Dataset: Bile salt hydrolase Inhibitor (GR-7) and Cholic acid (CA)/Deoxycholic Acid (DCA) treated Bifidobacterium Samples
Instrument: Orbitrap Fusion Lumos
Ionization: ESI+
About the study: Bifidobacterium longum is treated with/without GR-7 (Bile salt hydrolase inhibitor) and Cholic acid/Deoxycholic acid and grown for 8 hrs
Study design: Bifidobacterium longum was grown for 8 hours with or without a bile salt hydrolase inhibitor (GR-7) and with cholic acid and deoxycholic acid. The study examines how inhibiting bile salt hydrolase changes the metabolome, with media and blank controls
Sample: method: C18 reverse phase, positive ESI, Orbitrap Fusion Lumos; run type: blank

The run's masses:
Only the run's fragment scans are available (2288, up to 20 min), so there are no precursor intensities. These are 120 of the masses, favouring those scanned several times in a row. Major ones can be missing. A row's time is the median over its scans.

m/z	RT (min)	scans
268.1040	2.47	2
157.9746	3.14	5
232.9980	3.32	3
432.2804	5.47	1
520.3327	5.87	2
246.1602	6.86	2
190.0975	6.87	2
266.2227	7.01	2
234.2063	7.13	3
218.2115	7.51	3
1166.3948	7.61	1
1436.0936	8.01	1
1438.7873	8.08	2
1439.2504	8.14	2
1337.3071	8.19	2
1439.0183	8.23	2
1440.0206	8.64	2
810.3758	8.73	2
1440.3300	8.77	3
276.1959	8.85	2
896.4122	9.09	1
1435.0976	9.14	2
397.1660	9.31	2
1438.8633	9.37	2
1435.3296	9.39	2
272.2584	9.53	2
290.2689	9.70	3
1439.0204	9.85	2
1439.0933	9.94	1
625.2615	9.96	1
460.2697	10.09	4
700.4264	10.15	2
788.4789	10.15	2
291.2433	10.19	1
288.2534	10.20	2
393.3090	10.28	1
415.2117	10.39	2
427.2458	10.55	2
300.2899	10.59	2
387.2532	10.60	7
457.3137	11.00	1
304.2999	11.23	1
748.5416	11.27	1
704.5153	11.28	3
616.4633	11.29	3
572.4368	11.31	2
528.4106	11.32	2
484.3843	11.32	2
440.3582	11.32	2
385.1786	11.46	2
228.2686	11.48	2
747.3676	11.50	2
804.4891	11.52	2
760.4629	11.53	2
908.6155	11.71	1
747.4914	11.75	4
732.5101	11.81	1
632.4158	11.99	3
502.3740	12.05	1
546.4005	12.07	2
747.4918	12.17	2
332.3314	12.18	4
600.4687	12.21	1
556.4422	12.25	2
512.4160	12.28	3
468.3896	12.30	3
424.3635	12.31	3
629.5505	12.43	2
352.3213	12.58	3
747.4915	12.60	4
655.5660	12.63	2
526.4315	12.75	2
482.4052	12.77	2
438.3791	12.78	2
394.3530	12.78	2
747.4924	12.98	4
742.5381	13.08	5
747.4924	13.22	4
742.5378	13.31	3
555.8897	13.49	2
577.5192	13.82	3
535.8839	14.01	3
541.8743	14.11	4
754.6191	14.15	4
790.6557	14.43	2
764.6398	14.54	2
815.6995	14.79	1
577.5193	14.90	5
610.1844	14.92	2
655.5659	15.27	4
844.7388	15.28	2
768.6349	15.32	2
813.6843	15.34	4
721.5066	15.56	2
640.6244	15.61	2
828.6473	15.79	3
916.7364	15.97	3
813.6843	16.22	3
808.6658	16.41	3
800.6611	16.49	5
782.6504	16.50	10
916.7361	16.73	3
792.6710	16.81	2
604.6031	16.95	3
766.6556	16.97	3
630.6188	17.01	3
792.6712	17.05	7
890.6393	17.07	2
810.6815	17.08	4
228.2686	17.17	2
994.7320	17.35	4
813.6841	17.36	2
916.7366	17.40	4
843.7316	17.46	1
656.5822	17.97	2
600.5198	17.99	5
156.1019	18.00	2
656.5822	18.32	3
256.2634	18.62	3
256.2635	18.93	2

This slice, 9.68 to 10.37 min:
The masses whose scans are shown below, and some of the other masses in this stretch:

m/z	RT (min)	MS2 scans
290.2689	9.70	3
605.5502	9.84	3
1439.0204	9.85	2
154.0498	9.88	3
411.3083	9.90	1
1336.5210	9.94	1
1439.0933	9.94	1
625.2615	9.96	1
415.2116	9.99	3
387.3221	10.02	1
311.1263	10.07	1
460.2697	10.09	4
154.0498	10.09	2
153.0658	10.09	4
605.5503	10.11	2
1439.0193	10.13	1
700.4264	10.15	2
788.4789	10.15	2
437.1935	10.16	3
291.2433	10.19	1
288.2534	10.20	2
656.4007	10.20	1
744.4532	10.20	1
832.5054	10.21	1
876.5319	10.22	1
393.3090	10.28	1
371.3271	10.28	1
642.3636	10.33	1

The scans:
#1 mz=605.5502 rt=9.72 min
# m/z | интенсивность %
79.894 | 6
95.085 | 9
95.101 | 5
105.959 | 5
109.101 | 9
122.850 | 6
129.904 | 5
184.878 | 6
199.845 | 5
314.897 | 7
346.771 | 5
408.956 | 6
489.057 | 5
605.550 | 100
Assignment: Ion formula probably C39H73O4+.

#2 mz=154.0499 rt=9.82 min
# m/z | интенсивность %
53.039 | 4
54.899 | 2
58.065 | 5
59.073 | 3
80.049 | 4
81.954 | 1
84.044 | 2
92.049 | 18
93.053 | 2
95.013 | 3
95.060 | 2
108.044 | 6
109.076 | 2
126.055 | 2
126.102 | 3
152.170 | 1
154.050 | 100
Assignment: Likely formula C7H7NO3 ([M+H]+, ion C7H8NO3+).
Assigned peaks: 154.050 C7H8NO3+ precursor; 126.055 C6H8NO2+ loss of CO; 108.044 C6H6NO+ loss of CH2O2; 95.013 C5H3O2+ loss of C2H5NO; 92.049 C6H6N+ loss of CH2O3; 84.044 C4H6NO+ loss of C3H2O2; 80.049 C5H6N+ loss of C2H2O3; 53.039 C4H5+

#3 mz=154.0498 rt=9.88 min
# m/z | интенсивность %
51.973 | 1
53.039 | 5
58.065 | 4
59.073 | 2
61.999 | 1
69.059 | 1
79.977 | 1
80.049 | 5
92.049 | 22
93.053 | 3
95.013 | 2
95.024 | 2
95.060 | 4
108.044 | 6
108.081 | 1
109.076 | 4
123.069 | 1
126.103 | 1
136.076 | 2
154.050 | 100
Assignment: Likely formula C7H7NO3 ([M+H]+, ion C7H8NO3+).
Assigned peaks: 154.050 C7H8NO3+ precursor; 108.044 C6H6NO+ loss of CH2O2; 95.013 C5H3O2+ loss of C2H5NO; 92.049 C6H6N+ loss of CH2O3; 80.049 C5H6N+ loss of C2H2O3; 53.039 C4H5+

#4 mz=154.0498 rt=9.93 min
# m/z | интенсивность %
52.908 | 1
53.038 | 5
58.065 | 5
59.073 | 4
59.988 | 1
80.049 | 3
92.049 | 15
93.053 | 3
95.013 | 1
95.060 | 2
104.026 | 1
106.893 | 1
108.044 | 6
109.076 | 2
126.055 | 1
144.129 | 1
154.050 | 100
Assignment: Likely formula C7H7NO3 ([M+H]+, ion C7H8NO3+).
Assigned peaks: 154.050 C7H8NO3+ precursor; 126.055 C6H8NO2+ loss of CO; 108.044 C6H6NO+ loss of CH2O2; 95.013 C5H3O2+ loss of C2H5NO; 92.049 C6H6N+ loss of CH2O3; 80.049 C5H6N+ loss of C2H2O3; 53.038 C4H5+

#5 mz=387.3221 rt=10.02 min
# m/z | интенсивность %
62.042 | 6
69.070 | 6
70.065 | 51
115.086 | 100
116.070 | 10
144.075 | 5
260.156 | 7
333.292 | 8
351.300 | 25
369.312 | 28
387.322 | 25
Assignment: Tentatively 3-hydroxyhexadecanoyl ornithine, CCCCCCCCCCCCCC(O)CC(=O)NC(CCCN)C(=O)O or a related isomer (C21H42N2O4, [M+H]+). Class: Carboxylic acids and derivatives.
Assigned peaks: 387.322 C21H43N2O4+ precursor; 369.312 C21H41N2O3+ loss of H2O; 351.300 C21H39N2O2+ loss of 2 H2O; 116.070 C5H10NO2+; 115.086 C5H11N2O+; 70.065 C4H8N+; 69.070 C5H9+

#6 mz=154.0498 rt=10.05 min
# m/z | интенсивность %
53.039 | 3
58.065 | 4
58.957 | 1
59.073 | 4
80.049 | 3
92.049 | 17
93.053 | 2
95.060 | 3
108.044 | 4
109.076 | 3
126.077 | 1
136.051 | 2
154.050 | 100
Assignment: Likely formula C7H7NO3 ([M+H]+, ion C7H8NO3+).
Assigned peaks: 154.050 C7H8NO3+ precursor; 108.044 C6H6NO+ loss of CH2O2; 92.049 C6H6N+ loss of CH2O3; 80.049 C5H6N+ loss of C2H2O3; 53.039 C4H5+

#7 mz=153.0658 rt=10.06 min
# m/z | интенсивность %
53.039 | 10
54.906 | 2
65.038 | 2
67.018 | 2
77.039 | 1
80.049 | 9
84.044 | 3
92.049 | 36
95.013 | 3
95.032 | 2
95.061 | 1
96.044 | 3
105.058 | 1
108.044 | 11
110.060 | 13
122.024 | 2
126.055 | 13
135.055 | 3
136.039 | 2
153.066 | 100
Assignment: [M+H]+ of C7H8N2O2; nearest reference Cn1ccc(=O)c(C(=N)O)c1, or a close isomer.
Assigned peaks: 153.066 C7H9N2O2+ precursor; 136.039 C7H6NO2+ loss of NH3; 108.044 C6H6NO+ loss of CH3NO; 95.013 C5H3O2+ loss of C2H6N2; 92.049 C6H6N+ loss of CH3NO2; 84.044 C4H6NO+ loss of C3H3NO; 80.049 C5H6N+ loss of C2H3NO2; 67.018 C4H3O+ loss of C3H6N2O; 53.039 C4H5+

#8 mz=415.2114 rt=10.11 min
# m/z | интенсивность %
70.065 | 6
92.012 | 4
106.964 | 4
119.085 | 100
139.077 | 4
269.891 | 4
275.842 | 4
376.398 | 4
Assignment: Ion formula probably C24H31O6+.
Assigned peaks: 119.085 C9H11+

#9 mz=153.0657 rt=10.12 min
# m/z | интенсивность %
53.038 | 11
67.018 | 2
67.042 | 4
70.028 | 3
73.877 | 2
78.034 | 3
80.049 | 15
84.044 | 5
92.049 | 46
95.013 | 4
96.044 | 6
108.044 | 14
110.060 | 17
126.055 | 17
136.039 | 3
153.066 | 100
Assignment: Level 3: C7H8N2O2 | [M+H]+ | Cn1ccc(=O)c(C(=N)O)c1 or isomer.
Assigned peaks: 153.066 C7H9N2O2+ precursor; 136.039 C7H6NO2+ loss of NH3; 108.044 C6H6NO+ loss of CH3NO; 95.013 C5H3O2+ loss of C2H6N2; 92.049 C6H6N+ loss of CH3NO2; 84.044 C4H6NO+ loss of C3H3NO; 80.049 C5H6N+ loss of C2H3NO2; 78.034 C5H4N+ loss of C2H5NO2; 67.018 C4H3O+ loss of C3H6N2O; 53.038 C4H5+

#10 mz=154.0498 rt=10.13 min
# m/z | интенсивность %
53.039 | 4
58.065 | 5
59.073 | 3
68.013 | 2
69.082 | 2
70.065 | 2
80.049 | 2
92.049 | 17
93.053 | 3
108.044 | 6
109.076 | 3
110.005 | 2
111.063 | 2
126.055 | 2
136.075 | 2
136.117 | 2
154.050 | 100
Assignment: Likely formula C7H7NO3 ([M+H]+, ion C7H8NO3+).
Assigned peaks: 154.050 C7H8NO3+ precursor; 126.055 C6H8NO2+ loss of CO; 108.044 C6H6NO+ loss of CH2O2; 92.049 C6H6N+ loss of CH2O3; 80.049 C5H6N+ loss of C2H2O3; 70.065 C4H8N+ loss of C3O3; 68.013 C3H2NO+ loss of C4H6O2; 53.039 C4H5+

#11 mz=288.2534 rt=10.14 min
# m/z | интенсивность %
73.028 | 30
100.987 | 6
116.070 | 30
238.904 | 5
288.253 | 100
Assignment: Likely formula C16H33NO3 ([M+H]+, ion C16H34NO3+).
Assigned peaks: 288.253 C16H34NO3+ precursor; 116.070 C5H10NO2+; 73.028 C3H5O2+

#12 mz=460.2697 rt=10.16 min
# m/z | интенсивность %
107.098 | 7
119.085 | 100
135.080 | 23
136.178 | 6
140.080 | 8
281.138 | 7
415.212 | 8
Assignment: Tentative formulas, best first: C26H38NO6+ 0.78. Assuming C26H38NO6+: peaks explained: 415.212 C24H31O6+, 281.138 C15H21O5+, 135.080 C9H11O+, 119.085 C9H11+.

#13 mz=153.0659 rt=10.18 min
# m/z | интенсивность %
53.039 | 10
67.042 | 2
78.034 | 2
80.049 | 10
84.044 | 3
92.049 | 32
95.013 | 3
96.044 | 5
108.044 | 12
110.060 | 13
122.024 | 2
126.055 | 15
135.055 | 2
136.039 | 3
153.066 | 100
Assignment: [M+H]+ of C7H8N2O2: N1-Methyl-2-pyridone-5-carboxamide, Cn1cc(C(N)=O)ccc1=O, or an isomer much like it.
Structure candidates for C7H8N2O2 [M+H]+, most likely first: N1-Methyl-2-pyridone-5-carboxamide, Cn1cc(C(N)=O)ccc1=O (0.48); something else (0.52)
Assigned peaks: 153.066 C7H9N2O2+ precursor; 136.039 C7H6NO2+ loss of NH3; 135.055 C7H7N2O+ loss of H2O; 126.055 C6H8NO2+ loss of HCN; 122.024 C6H4NO2+ loss of CH5N; 110.060 C6H8NO+ loss of HNCO; 108.044 C6H6NO+ loss of CH3NO; 96.044 C5H6NO+ loss of C2H3NO; 95.013 C5H3O2+ loss of C2H6N2; 92.049 C6H6N+ loss of CH3NO2; 84.044 C4H6NO+ loss of C3H3NO; 80.049 C5H6N+ loss of C2H3NO2; 78.034 C5H4N+ loss of C2H5NO2; 53.039 C4H5+

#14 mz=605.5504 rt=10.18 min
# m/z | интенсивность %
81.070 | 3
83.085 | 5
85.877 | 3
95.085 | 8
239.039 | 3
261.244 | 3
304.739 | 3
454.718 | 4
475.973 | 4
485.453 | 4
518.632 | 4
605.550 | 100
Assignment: Ion formula probably C39H73O4+.

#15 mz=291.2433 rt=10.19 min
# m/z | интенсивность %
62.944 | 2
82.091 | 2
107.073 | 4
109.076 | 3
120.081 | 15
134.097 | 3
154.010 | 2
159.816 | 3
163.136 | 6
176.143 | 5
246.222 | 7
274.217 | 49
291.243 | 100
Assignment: Likely formula C18H30N2O ([M+H]+, ion C18H31N2O+). Class: Pyridines and derivatives.
Assigned peaks: 291.243 C18H31N2O+ precursor; 274.217 C18H28NO+ loss of NH3; 246.222 C17H28N+ loss of CH3NO; 176.143 C12H18N+; 163.136 C11H17N+•; 134.097 C9H12N+; 120.081 C8H10N+; 109.076 C6H9N2+

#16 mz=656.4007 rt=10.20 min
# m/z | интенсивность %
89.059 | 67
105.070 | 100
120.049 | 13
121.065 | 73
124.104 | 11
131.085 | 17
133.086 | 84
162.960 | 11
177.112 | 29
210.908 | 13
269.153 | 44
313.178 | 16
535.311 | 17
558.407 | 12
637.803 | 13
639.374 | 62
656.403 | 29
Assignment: Likely formula C34H54O11 ([M+NH4]+, ion C34H58NO11+).
Structure candidates for C34H54O11 [M+NH4]+, most likely first: CC(c1ccccc1)c1ccc(OCCOCCOCCOCCOCCOCCOCCOCCOCCOCCO)cc1 (in silico) (0.11); something else (0.89)
Assigned peaks: 656.403 C34H58NO11+ precursor; 639.374 C34H55O11+ loss of NH3; 535.311 C26H47O11+; 269.153 C18H21O2+; 177.112 C8H17O4+; 133.086 C6H13O3+; 131.085 C10H11+; 121.065 C8H9O+; 105.070 C8H9+; 89.059 C4H9O2+

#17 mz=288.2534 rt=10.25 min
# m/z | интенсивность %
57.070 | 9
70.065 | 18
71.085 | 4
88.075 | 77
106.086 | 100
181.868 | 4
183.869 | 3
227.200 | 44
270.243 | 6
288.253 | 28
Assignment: Level 2: Lauryl diethanolamide | C16H33NO3 | [M+H]+ | CCCCCCCCCCCC(=O)N(CCO)CCO Branching and double-bond position are not determined by this spectrum.
Assigned peaks: 288.253 C16H34NO3+ precursor; 270.243 C16H32NO2+ loss of H2O; 227.200 C14H27O2+ loss of C2H7NO; 106.086 C4H12NO2+; 88.075 C4H10NO+; 71.085 C5H11+; 70.065 C4H8N+; 57.070 C4H9+

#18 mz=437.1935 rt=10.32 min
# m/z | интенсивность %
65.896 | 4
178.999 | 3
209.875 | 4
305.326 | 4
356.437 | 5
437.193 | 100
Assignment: Ion formula C24H30NaO6+; adduct and structure open. This ion alone may not settle the call.

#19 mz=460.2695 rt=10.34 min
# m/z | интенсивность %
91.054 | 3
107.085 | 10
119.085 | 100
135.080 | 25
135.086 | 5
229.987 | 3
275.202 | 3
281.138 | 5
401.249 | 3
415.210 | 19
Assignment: Precursor loses C2H7N to 415.210. Tentative formulas, best first: C26H38NO6+ 0.78. Assuming C26H38NO6+: peaks explained: 415.210 C24H31O6+, 281.138 C15H21O5+, 135.080 C9H11O+, 119.085 C9H11+, 107.085 C8H11+.

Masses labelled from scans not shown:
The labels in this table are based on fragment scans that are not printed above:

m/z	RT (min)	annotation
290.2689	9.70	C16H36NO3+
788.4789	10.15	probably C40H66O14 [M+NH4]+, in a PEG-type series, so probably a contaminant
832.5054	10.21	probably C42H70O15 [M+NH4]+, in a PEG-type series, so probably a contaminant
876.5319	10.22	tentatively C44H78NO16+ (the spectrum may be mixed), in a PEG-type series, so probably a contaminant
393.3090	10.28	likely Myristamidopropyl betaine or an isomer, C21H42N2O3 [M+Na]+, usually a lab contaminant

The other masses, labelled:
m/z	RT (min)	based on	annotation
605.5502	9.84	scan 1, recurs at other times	tentatively C39H73O4+ (perhaps background, or a peak's tail)
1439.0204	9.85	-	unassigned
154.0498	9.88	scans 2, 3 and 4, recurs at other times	probably C7H7NO3 [M+H]+ (perhaps background, or a peak's tail)
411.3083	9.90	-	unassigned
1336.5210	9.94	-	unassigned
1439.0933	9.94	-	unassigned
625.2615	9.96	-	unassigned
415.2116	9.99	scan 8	tentatively C24H31O6+
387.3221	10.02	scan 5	tentatively 3-hydroxyhexadecanoyl ornithine or an isomer, C21H42N2O4 [M+H]+
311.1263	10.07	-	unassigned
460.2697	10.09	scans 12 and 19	unassigned
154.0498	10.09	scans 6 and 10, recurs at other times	probably C7H7NO3 [M+H]+ (perhaps background, or a peak's tail)
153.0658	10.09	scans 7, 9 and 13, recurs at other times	N1-Methyl-2-pyridone-5-carboxamide or an isomer, C7H8N2O2 [M+H]+ (perhaps background, or a peak's tail)
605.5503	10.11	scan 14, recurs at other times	tentatively C39H73O4+ (perhaps background, or a peak's tail)
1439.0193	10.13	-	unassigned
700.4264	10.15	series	likely an ethoxylated polymer, one of a series 44.026 Da apart in neutral mass
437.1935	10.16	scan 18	probably C24H30NaO6+
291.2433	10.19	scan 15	probably C18H30N2O [M+H]+
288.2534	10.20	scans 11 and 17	putatively Lauryl diethanolamide or an isomer, C16H33NO3 [M+H]+, usually a lab contaminant
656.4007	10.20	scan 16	probably C34H54O11 [M+NH4]+, in a PEG-type series, so probably a contaminant
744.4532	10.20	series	likely an ethoxylated polymer, one of a series 44.026 Da apart in neutral mass
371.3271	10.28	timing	probably [M+H]+ of the molecule that gives 393.3090 (likely Myristamidopropyl betaine or an isomer), usually a lab contaminant
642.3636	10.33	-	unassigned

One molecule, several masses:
- At 10.28 min, 2 masses probably come from one molecule, likely Myristamidopropyl betaine or an isomer (C21H42N2O3), usually a lab contaminant: 393.3090 [M+Na]+ and 371.3271 [M+H]+.